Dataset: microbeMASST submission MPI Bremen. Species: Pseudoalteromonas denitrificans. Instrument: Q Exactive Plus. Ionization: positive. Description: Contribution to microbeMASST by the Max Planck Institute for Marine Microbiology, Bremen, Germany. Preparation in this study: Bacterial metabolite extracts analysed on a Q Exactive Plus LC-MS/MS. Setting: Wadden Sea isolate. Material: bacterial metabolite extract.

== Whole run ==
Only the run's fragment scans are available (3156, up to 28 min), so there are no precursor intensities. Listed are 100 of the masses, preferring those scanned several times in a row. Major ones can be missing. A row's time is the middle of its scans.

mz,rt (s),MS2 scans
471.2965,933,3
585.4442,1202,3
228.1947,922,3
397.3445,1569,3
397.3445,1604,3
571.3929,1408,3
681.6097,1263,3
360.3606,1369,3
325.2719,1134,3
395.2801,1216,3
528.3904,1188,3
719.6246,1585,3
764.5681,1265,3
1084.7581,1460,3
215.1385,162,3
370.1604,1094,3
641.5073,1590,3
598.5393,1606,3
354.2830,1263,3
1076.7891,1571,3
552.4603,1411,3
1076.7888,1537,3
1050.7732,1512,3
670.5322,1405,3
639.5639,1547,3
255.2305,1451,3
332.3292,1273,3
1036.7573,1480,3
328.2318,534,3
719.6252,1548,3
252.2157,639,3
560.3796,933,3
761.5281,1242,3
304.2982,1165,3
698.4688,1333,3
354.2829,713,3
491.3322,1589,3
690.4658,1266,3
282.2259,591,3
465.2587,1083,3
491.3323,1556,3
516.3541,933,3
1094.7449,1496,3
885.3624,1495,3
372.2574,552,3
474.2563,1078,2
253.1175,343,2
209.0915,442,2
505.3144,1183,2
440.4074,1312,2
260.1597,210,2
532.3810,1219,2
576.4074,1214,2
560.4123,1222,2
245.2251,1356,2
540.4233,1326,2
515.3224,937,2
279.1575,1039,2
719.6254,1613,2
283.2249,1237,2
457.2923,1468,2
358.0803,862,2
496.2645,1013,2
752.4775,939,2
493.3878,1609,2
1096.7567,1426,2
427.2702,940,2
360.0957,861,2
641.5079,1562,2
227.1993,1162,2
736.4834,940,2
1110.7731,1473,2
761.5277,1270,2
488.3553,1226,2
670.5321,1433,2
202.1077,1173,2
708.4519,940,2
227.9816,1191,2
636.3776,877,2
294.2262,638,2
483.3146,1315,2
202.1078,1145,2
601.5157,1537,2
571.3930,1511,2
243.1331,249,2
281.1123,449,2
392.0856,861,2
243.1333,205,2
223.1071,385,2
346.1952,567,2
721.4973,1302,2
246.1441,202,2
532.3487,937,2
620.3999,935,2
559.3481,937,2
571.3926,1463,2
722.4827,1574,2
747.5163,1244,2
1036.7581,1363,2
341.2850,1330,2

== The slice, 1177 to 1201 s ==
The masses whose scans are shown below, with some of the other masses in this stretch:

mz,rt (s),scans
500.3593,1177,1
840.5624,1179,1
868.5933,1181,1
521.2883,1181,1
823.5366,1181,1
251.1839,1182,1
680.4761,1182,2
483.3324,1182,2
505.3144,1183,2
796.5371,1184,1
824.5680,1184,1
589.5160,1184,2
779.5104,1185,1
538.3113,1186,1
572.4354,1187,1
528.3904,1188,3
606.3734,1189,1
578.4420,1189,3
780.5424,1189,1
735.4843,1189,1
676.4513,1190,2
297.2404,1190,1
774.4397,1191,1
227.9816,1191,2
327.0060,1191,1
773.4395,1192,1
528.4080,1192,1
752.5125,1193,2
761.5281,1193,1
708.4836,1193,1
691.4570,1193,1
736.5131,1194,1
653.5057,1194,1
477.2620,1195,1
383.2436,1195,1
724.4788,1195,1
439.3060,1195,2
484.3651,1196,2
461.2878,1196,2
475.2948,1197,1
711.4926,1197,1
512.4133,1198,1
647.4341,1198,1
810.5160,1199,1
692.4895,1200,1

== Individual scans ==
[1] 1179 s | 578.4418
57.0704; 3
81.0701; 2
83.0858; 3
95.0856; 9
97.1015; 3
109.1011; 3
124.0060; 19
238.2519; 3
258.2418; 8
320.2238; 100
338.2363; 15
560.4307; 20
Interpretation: C31H64NO6S+; most likely C31H63NO6S as [M+H]+. No structure assigned. Likely class: Fatty Acyls.
Peak formulas, by exact mass:
  95.0856 C7H11+
  124.0060 C2H6NO3S+
  258.2418 C15H32NO2+
  320.2238 C16H34NO3S+
  338.2363 C16H36NO4S+
  560.4307 C31H62NO5S+ loss of H2O
Possible structures for C31H63NO6S [M+H]+ (probability):
  CCCCCCCCCCCCCC(O)C(=O)NC(CS(=O)(=O)O)C(O)CCCCCCCCCCCCC, p=0.12
  CC(C)CCCCCCCCCCC(O)C(=O)NC(CS(=O)(=O)O)C(O)CCCCCCCCCCC(C)C (in silico), p=0.08
  not listed, p=0.80

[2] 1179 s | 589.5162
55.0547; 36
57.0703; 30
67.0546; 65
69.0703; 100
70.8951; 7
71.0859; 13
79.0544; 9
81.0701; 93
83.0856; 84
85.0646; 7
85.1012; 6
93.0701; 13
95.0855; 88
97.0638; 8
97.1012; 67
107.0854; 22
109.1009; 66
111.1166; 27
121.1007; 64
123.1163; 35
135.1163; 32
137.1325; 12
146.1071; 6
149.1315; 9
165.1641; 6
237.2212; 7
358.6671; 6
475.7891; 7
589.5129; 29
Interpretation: C38H69O4+; most likely C38H70O5 as [M+H-H2O]+. No structure assigned.
Peak formulas, by exact mass:
  55.0547 C4H7+
  57.0703 C4H9+
  67.0546 C5H7+
  69.0703 C5H9+
  71.0859 C5H11+
  79.0544 C6H7+
  81.0701 C6H9+
  83.0856 C6H11+
  85.0646 C5H9O+
  85.1012 C6H13+
  93.0701 C7H9+
  95.0855 C7H11+
  97.0638 C6H9O+
  97.1012 C7H13+
  107.0854 C8H11+
  109.1009 C8H13+
  111.1166 C8H15+
  121.1007 C9H13+
  123.1163 C9H15+
  135.1163 C10H15+
  137.1325 C10H17+
  149.1315 C11H17+
  165.1641 C12H21+
  237.2212 C16H29O+
  589.5129 C38H69O4+ (precursor)

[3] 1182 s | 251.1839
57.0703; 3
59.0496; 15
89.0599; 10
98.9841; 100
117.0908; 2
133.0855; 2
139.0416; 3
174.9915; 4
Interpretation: Ion formula C12H27O5+; adduct and structure open. Some main peaks are unassigned, so the spectrum may be mixed.

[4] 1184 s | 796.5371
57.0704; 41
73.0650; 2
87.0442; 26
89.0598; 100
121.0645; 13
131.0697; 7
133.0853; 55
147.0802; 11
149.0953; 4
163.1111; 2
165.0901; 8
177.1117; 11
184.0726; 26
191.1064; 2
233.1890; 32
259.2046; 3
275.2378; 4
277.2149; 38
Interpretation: C40H78NO14+; most likely C40H74O14 as [M+NH4]+. No structure assigned.
Peak formulas, by exact mass:
  57.0704 C4H9+
  87.0442 C4H7O2+
  89.0598 C4H9O2+
  121.0645 C8H9O+
  131.0697 C6H11O3+
  133.0853 C6H13O3+
  147.0802 C10H11O+
  165.0901 C10H13O2+
  177.1117 C8H17O4+
  233.1890 C16H25O+
  277.2149 C18H29O2+
Possible structures for C40H74O14 [M+NH4]+ (probability):
  Triton X-100.13, CC(C)(C)CC(C)(C)c1ccc(OCCOCCOCCOCCOCCOCCOCCOCCOCCOCCOCCOCCOCCO)cc1, p=0.48
  CCCCCCCCc1ccc(OCCOCCOCCOCCOCCOCCOCCOCCOCCOCCOCCOCCOCCO)cc1, p=0.15
  not listed, p=0.37

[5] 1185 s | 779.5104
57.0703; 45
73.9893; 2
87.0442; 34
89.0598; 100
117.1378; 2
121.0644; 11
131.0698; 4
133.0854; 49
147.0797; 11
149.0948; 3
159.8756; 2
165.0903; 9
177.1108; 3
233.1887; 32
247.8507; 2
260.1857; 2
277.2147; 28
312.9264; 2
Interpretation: Elutes with scan 4, and together they fit one molecule, C40H74O14, as [M+NH4]+ there and [M+H]+ here. Tentatively Triton X-100.13, CC(C)(C)CC(C)(C)c1ccc(OCCOCCOCCOCCOCCOCCOCCOCCOCCOCCOCCOCCOCCO)cc1 (C40H74O14, [M+H]+).
Peak formulas, by exact mass:
  57.0703 C4H9+
  87.0442 C4H7O2+
  89.0598 C4H9O2+
  121.0644 C8H9O+
  131.0698 C6H11O3+
  133.0854 C6H13O3+
  147.0797 C10H11O+
  165.0903 C10H13O2+
  233.1887 C16H25O+
  277.2147 C18H29O2+
Possible structures for C40H74O14 [M+H]+ (probability):
  Triton X-100.13, CC(C)(C)CC(C)(C)c1ccc(OCCOCCOCCOCCOCCOCCOCCOCCOCCOCCOCCOCCOCCO)cc1, p=0.54
  CCCCCCCCc1ccc(OCCOCCOCCOCCOCCOCCOCCOCCOCCOCCOCCOCCOCCO)cc1, p=0.05
  not listed, p=0.41

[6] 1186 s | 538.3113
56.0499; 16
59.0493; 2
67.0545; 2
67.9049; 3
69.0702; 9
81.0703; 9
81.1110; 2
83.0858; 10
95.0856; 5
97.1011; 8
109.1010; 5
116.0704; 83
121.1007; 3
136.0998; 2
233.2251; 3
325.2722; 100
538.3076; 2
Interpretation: Best ion formula, uncertain: C25H49NO9P+.
Peak formulas, by exact mass:
  56.0499 C3H6N+
  69.0702 C5H9+
  81.0703 C6H9+
  83.0858 C6H11+
  95.0856 C7H11+
  97.1011 C7H13+
  109.1010 C8H13+
  116.0704 C5H10NO2+
  325.2722 C20H37O3+
  538.3076 C25H49NO9P+ (precursor)

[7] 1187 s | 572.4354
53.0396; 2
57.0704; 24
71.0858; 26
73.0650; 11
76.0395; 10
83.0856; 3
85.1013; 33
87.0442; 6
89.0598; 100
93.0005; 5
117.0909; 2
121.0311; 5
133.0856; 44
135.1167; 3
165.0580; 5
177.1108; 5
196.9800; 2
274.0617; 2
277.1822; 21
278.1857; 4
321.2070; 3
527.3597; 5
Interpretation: [M+NH4]+ of C28H58O10; a weak lead is CCCCCCCCCCOCCOCCOCCOCCOCCOCCOCCOCCOCCO or something close to it.
Peak formulas, by exact mass:
  57.0704 C4H9+
  71.0858 C5H11+
  73.0650 C4H9O+
  85.1013 C6H13+
  87.0442 C4H7O2+
  89.0598 C4H9O2+
  133.0856 C6H13O3+

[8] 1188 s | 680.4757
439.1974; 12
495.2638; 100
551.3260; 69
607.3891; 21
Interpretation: Tentatively Tris(2,4-di-tert-butylphenyl)phosphate, CC(C)(C)c1ccc(OP(=O)(Oc2ccc(C(C)(C)C)cc2C(C)(C)C)Oc2ccc(C(C)(C)C)cc2C(C)(C)C)c(C(C)(C)C)c1 (C42H63O4P, [M+NH4]+).
Peak formulas, by exact mass:
  495.2638 C30H40O4P+
  551.3260 C34H48O4P+
  607.3891 C38H56O4P+ loss of C4H11N
Possible structures for C42H63O4P [M+NH4]+ (probability):
  Tris(2,4-di-tert-butylphenyl)phosphate, CC(C)(C)c1ccc(OP(=O)(Oc2ccc(C(C)(C)C)cc2C(C)(C)C)Oc2ccc(C(C)(C)C)cc2C(C)(C)C)c(C(C)(C)C)c1, p=0.63
  not listed, p=0.37

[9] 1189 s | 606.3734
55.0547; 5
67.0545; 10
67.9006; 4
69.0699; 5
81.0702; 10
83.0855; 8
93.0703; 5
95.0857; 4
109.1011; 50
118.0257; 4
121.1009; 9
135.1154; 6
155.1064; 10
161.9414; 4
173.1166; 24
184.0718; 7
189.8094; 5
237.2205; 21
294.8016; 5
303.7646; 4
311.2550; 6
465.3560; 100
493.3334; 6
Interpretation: Ion formula C30H57NO9P+; adduct and structure open. Likely class: Glycerophospholipids.
Peak formulas, by exact mass:
  55.0547 C4H7+
  67.0545 C5H7+
  69.0699 C5H9+
  81.0702 C6H9+
  83.0855 C6H11+
  93.0703 C7H9+
  95.0857 C7H11+
  109.1011 C8H13+
  121.1009 C9H13+
  155.1064 C9H15O2+
  173.1166 C9H17O3+
  237.2205 C16H29O+
  465.3560 C28H49O5+

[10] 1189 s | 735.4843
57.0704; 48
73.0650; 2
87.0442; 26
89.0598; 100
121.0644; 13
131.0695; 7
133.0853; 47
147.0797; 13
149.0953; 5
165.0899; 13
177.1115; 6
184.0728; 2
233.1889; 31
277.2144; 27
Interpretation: Tentatively CC(C)(C)CC(C)(C)c1ccc(OCCOCCOCCOCCOCCOCCOCCOCCOCCOCCOCCOCCO)cc1 (C38H70O13, [M+H]+). Likely class: Benzene and substituted derivatives.
Peak formulas, by exact mass:
  57.0704 C4H9+
  87.0442 C4H7O2+
  89.0598 C4H9O2+
  121.0644 C8H9O+
  131.0695 C6H11O3+
  133.0853 C6H13O3+
  147.0797 C10H11O+
  149.0953 C10H13O+
  165.0899 C10H13O2+
  177.1115 C8H17O4+
  233.1889 C16H25O+
  277.2144 C18H29O2+
Possible structures for C38H70O13 [M+H]+ (probability):
  CC(C)(C)CC(C)(C)c1ccc(OCCOCCOCCOCCOCCOCCOCCOCCOCCOCCOCCOCCO)cc1, p=0.53
  CCCCCCCCc1ccc(OCCOCCOCCOCCOCCOCCOCCOCCOCCOCCOCCOCCO)cc1, p=0.06
  not listed, p=0.41

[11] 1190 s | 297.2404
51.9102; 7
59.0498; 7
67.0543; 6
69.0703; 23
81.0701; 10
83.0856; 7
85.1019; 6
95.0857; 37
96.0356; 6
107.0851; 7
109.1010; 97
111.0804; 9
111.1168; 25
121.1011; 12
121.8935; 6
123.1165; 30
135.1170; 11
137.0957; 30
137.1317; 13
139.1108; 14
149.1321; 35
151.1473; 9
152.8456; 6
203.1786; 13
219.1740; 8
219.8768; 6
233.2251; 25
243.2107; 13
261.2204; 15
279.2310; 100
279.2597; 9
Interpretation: Ion formula C18H33O3+; adduct and structure open.
Peak formulas, by exact mass:
  59.0498 C3H7O+
  67.0543 C5H7+
  69.0703 C5H9+
  81.0701 C6H9+
  83.0856 C6H11+
  85.1019 C6H13+
  95.0857 C7H11+
  107.0851 C8H11+
  109.1010 C8H13+
  111.0804 C7H11O+
  111.1168 C8H15+
  121.1011 C9H13+
  123.1165 C9H15+
  135.1170 C10H15+
  137.0957 C9H13O+
  137.1317 C10H17+
  139.1108 C9H15O+
  149.1321 C11H17+
  151.1473 C11H19+
  203.1786 C15H23+
  219.1740 C15H23O+
  233.2251 C17H29+ loss of CH2O2 + H2O
  243.2107 C18H27+ loss of 3 H2O
  261.2204 C18H29O+ loss of 2 H2O
  279.2310 C18H31O2+ loss of H2O

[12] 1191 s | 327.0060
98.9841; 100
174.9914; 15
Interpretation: Best ion formula, uncertain: C9H19Cl3O4P+.
Possible structures for C9H18Cl3O4P [M+H]+ (probability):
  Tris(2-chloropropyl) phosphate, CC(Cl)COP(=O)(OCC(C)Cl)OCC(C)Cl, p=0.19
  Tris(1-chloro-2-propyl)phosphate, CC(CCl)OP(=O)(OC(C)CCl)OC(C)CCl, p=0.17
  bis(1-chloropropan-2-yl) 2-chloropropyl phosphate, CC(Cl)COP(=O)(OC(C)CCl)OC(C)CCl, p=0.06
  1-chloropropan-2-yl bis(2-chloropropyl) phosphate, CC(Cl)COP(=O)(OCC(C)Cl)OC(C)CCl, p=0.04
  Tris(3-chloropropyl) phosphate, O=P(OCCCCl)(OCCCCl)OCCCCl, p=0.04
  not listed, p=0.50

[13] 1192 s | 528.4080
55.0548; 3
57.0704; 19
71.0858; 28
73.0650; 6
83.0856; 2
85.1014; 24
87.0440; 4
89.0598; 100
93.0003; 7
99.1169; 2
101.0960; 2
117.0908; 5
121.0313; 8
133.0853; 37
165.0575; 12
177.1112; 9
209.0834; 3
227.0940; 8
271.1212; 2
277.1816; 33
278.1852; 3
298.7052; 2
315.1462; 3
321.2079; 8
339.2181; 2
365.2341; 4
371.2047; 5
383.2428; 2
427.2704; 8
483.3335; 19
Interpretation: [M+NH4]+ of C26H54O9; a weak lead is CCCCCCCCCCOCCOCCOCCOCCOCCOCCOCCOCCO or something close to it.
Peak formulas, by exact mass:
  57.0704 C4H9+
  71.0858 C5H11+
  73.0650 C4H9O+
  85.1014 C6H13+
  89.0598 C4H9O2+
  117.0908 C6H13O2+
  133.0853 C6H13O3+
  177.1112 C8H17O4+

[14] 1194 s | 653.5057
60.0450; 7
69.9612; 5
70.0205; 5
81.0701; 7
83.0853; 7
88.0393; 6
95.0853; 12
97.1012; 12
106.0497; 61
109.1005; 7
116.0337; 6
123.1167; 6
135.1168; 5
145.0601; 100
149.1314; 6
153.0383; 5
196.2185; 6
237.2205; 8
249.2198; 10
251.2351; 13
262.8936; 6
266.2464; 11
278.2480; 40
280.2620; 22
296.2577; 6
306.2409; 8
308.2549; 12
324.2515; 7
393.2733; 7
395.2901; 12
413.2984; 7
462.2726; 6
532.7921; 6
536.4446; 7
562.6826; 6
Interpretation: C37H69N2O7+; most likely C37H68N2O7 as [M+H]+. No structure assigned.
Peak formulas, by exact mass:
  60.0450 C2H6NO+
  81.0701 C6H9+
  83.0853 C6H11+
  88.0393 C3H6NO2+
  95.0853 C7H11+
  97.1012 C7H13+
  106.0497 C3H8NO3+
  109.1005 C8H13+
  116.0337 C4H6NO3+
  123.1167 C9H15+
  135.1168 C10H15+
  145.0601 C5H9N2O3+
  149.1314 C11H17+
  153.0383 C4H9O6+
  237.2205 C16H29O+
  249.2198 C17H29O+
  266.2464 C17H32NO+
  278.2480 C18H32NO+
  280.2620 C18H34NO+
  296.2577 C18H34NO2+
  306.2409 C19H32NO2+
  324.2515 C19H34NO3+
  393.2733 C22H37N2O4+
  395.2901 C22H39N2O4+
  413.2984 C22H41N2O5+
  536.4446 C36H58NO2+
Possible structures for C37H68N2O7 [M+H]+ (probability):
  CC(C)CCCCCCCC=CCCC(=O)OC(CCCCCCCCCCCC(C)C)CC(=O)NCC(=O)NC(CO)C(=O)O, p=0.25
  CCCCCC=CCCCCCCCC(=O)OC(CCCCCCCC)CCCCCCCC(=O)NCC(=O)NC(CO)C(=O)O, p=0.12
  not listed, p=0.63

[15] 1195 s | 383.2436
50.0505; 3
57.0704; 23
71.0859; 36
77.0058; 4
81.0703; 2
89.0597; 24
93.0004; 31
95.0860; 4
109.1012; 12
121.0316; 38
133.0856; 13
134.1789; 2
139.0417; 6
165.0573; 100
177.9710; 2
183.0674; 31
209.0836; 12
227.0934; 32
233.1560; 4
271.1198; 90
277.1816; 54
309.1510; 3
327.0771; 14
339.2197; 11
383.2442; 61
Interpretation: By mass alone: 133.0856 C6H13O3+, 109.1012 C8H13+, 89.0597 C4H9O2+, 71.0859 C5H11+, 57.0704 C4H9+. Formula: undetermined. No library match.

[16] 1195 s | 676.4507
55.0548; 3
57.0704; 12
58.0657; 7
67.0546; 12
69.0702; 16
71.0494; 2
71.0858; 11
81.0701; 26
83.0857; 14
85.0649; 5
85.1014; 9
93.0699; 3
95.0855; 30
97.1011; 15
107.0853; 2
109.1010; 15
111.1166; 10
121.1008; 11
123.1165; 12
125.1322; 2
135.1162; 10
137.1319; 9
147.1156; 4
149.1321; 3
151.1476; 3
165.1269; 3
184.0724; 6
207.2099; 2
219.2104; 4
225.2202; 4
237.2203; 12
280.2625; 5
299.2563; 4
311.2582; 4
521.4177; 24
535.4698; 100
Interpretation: Formula candidates: C35H67NO9P+ 0.61. If C35H67NO9P+: assigned ions: 535.4698 C34H63O4+, 521.4177 C32H57O5+, 311.2582 C19H35O3+, 299.2563 C18H35O3+, 280.2625 C18H34NO+, 237.2203 C16H29O+, 184.0724 C5H15NO4P+, 137.1319 C10H17+, 135.1162 C10H15+, 123.1165 C9H15+, 121.1008 C9H13+, 111.1166 C8H15+, 109.1010 C8H13+, 97.1011 C7H13+, 95.0855 C7H11+, 85.1014 C6H13+, 85.0649 C5H9O+, 83.0857 C6H11+, 81.0701 C6H9+, 71.0858 C5H11+, 69.0702 C5H9+, 67.0546 C5H7+, 58.0657 C3H8N+, 57.0704 C4H9+. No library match.

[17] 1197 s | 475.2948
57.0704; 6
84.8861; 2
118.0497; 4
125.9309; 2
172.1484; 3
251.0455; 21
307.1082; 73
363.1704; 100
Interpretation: Tentatively bis(2,4-ditert-butylphenyl) hydrogen phosphate, CC(C)(C)c1ccc(OP(=O)(O)Oc2ccc(C(C)(C)C)cc2C(C)(C)C)c(C(C)(C)C)c1 (C28H43O4P, [M+H]+). Likely class: Organic phosphoric acids and derivatives.
Peak formulas, by exact mass:
  57.0704 C4H9+
  251.0455 C12H12O4P+
  307.1082 C16H20O4P+
  363.1704 C20H28O4P+
Possible structures for C28H43O4P [M+H]+ (probability):
  bis(2,4-ditert-butylphenyl) hydrogen phosphate, CC(C)(C)c1ccc(OP(=O)(O)Oc2ccc(C(C)(C)C)cc2C(C)(C)C)c(C(C)(C)C)c1, p=0.58
  not listed, p=0.42

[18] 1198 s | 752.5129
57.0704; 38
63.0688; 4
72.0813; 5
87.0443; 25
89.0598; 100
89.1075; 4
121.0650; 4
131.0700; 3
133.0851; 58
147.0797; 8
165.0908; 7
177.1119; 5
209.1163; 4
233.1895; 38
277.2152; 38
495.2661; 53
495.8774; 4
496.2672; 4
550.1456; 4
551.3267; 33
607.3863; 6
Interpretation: Appears at about the same time as scan 10, and the two masses fit one molecule, C38H70O13, as [M+H]+ there and [M+NH4]+ here. The ion is then C38H74NO13+.
Peak formulas, by exact mass:
  57.0704 C4H9+
  87.0443 C4H7O2+
  89.0598 C4H9O2+
  121.0650 C8H9O+
  133.0851 C6H13O3+
  147.0797 C10H11O+
  165.0908 C10H13O2+
  177.1119 C8H17O4+
  209.1163 C12H17O3+
  233.1895 C16H25O+
  277.2152 C18H29O2+

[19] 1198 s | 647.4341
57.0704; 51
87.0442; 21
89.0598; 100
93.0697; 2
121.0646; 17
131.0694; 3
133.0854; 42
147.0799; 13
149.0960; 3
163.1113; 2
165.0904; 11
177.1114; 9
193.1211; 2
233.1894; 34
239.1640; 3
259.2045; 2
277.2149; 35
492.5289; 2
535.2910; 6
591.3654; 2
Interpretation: C34H63O11+; most likely C34H62O11 as [M+H]+. No structure assigned.
Peak formulas, by exact mass:
  57.0704 C4H9+
  87.0442 C4H7O2+
  89.0598 C4H9O2+
  121.0646 C8H9O+
  133.0854 C6H13O3+
  147.0799 C10H11O+
  165.0904 C10H13O2+
  177.1114 C8H17O4+
  233.1894 C16H25O+
  277.2149 C18H29O2+
Possible structures for C34H62O11 [M+H]+ (probability):
  Oxtoxynol-10, CC(C)(C)CC(C)(C)c1ccc(OCCOCCOCCOCCOCCOCCOCCOCCOCCOCCO)cc1, p=0.46
  not listed, p=0.54

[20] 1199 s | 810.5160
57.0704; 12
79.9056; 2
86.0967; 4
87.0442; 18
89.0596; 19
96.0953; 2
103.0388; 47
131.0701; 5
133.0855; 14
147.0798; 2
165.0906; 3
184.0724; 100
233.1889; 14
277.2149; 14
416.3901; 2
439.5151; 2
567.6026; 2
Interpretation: By mass alone: 131.0701 C6H11O3+, 103.0388 C4H7O3+, 89.0596 C4H9O2+, 87.0442 C4H7O2+, 57.0704 C4H9+. Formula: undetermined. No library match.

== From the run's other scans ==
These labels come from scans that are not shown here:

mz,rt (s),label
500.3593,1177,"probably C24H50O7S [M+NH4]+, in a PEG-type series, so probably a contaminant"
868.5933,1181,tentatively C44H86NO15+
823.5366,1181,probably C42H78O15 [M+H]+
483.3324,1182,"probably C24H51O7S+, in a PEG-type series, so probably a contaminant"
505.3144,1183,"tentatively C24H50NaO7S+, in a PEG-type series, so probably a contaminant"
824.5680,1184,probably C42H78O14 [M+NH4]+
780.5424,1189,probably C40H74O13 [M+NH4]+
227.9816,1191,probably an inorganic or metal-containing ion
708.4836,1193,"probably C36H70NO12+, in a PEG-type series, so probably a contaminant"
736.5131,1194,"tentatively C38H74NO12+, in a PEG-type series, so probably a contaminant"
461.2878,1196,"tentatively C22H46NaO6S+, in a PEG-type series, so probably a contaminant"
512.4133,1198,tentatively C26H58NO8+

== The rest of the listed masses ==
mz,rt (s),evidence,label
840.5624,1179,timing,probably [M+NH4]+ of the molecule that gives 823.5366 (C42H78O15)
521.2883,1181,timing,"probably [M+K]+ of the molecule that gives 500.3593 (C24H50O7S), in a PEG-type series, so probably a contaminant"
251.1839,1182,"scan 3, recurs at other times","probably C12H27O5+ (the spectrum may be mixed) (perhaps background, or a peak's tail)"
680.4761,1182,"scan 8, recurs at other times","tentatively Tris(2,4-di-tert-butylphenyl)phosphate, C42H63O4P [M+NH4]+, usually a lab contaminant (perhaps background, or a peak's tail)"
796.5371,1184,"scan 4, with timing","probably [M+NH4]+ of the molecule that gives 779.5104 (tentatively Triton X-100.13), usually a lab contaminant"
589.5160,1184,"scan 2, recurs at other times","probably C38H70O5 [M+H-H2O]+ (perhaps background, or a peak's tail)"
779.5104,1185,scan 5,"tentatively Triton X-100.13, C40H74O14 [M+H]+, usually a lab contaminant"
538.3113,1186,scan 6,tentatively C25H49NO9P+
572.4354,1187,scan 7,"tentatively CCCCCCCCCCOCCOCCOCCOCCOCCOCCOCCOCCOCCO or an isomer, C28H58O10 [M+NH4]+, usually a lab contaminant"
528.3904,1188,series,"probably a PEG-type polymer or detergent, one of a series with steps of C2H4O"
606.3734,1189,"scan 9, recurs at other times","C30H57NO9P+ (perhaps background, or a peak's tail)"
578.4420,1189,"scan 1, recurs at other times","probably C31H63NO6S [M+H]+ (perhaps background, or a peak's tail)"
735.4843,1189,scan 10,"tentatively CC(C)(C)CC(C)(C)c1ccc(OCCOCCOCCOCCOCCOCCOCCOCCOCCOCCOCCOCCO)cc1, C38H70O13 [M+H]+, usually a lab contaminant"
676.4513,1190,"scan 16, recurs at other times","unknown (perhaps background, or a peak's tail)"
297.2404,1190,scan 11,C18H33O3+
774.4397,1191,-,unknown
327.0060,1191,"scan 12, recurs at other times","tentatively C9H19Cl3O4P+ (perhaps background, or a peak's tail)"
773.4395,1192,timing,"probably [M+K]+ of the molecule that gives 735.4843 (C38H70O13), usually a lab contaminant"
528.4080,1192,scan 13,"tentatively CCCCCCCCCCOCCOCCOCCOCCOCCOCCOCCOCCO or an isomer, C26H54O9 [M+NH4]+, usually a lab contaminant"
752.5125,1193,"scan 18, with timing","probably [M+NH4]+ of the molecule that gives 735.4843 (C38H70O13), usually a lab contaminant"
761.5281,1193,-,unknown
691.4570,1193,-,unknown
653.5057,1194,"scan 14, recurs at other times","probably C37H68N2O7 [M+H]+ (perhaps background, or a peak's tail)"
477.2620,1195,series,"probably a PEG-type polymer or detergent, one of a series with steps of C2H4O"
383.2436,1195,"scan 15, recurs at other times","unknown (perhaps background, or a peak's tail)"
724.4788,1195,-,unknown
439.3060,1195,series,"probably a PEG-type polymer or detergent, one of a series with steps of C2H4O"
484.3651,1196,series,"probably a PEG-type polymer or detergent, one of a series with steps of C2H4O"
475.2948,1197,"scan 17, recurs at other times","tentatively bis(2,4-ditert-butylphenyl) hydrogen phosphate, C28H43O4P [M+H]+, usually a lab contaminant (perhaps background, or a peak's tail)"
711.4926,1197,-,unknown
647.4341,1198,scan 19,"probably C34H62O11 [M+H]+, in a PEG-type series, so probably a contaminant"
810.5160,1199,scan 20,unknown
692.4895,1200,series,"probably a PEG-type polymer or detergent, one of a series with steps of C2H4O"

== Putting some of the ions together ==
- At 1177 s, 2 masses probably come from one molecule, C24H50O7S, in a PEG-type series, so probably a contaminant: 500.3593 [M+NH4]+ and 521.2883 [M+K]+.
- At 1181 s, 2 masses probably come from one molecule, C42H78O15: 823.5366 [M+H]+ and 840.5624 [M+NH4]+.
- At 1185 s, 2 masses probably come from one molecule, tentatively Triton X-100.13 (C40H74O14), usually a lab contaminant: 779.5104 [M+H]+ and 796.5371 [M+NH4]+.
- At 1189 s, 3 masses probably come from one molecule, tentatively CC(C)(C)CC(C)(C)c1ccc(OCCOCCOCCOCCOCCOCCOCCOCCOCCOCCOCCOCCO)cc1 (C38H70O13), usually a lab contaminant: 735.4843 [M+H]+, 752.5125 [M+NH4]+ and 773.4395 [M+K]+.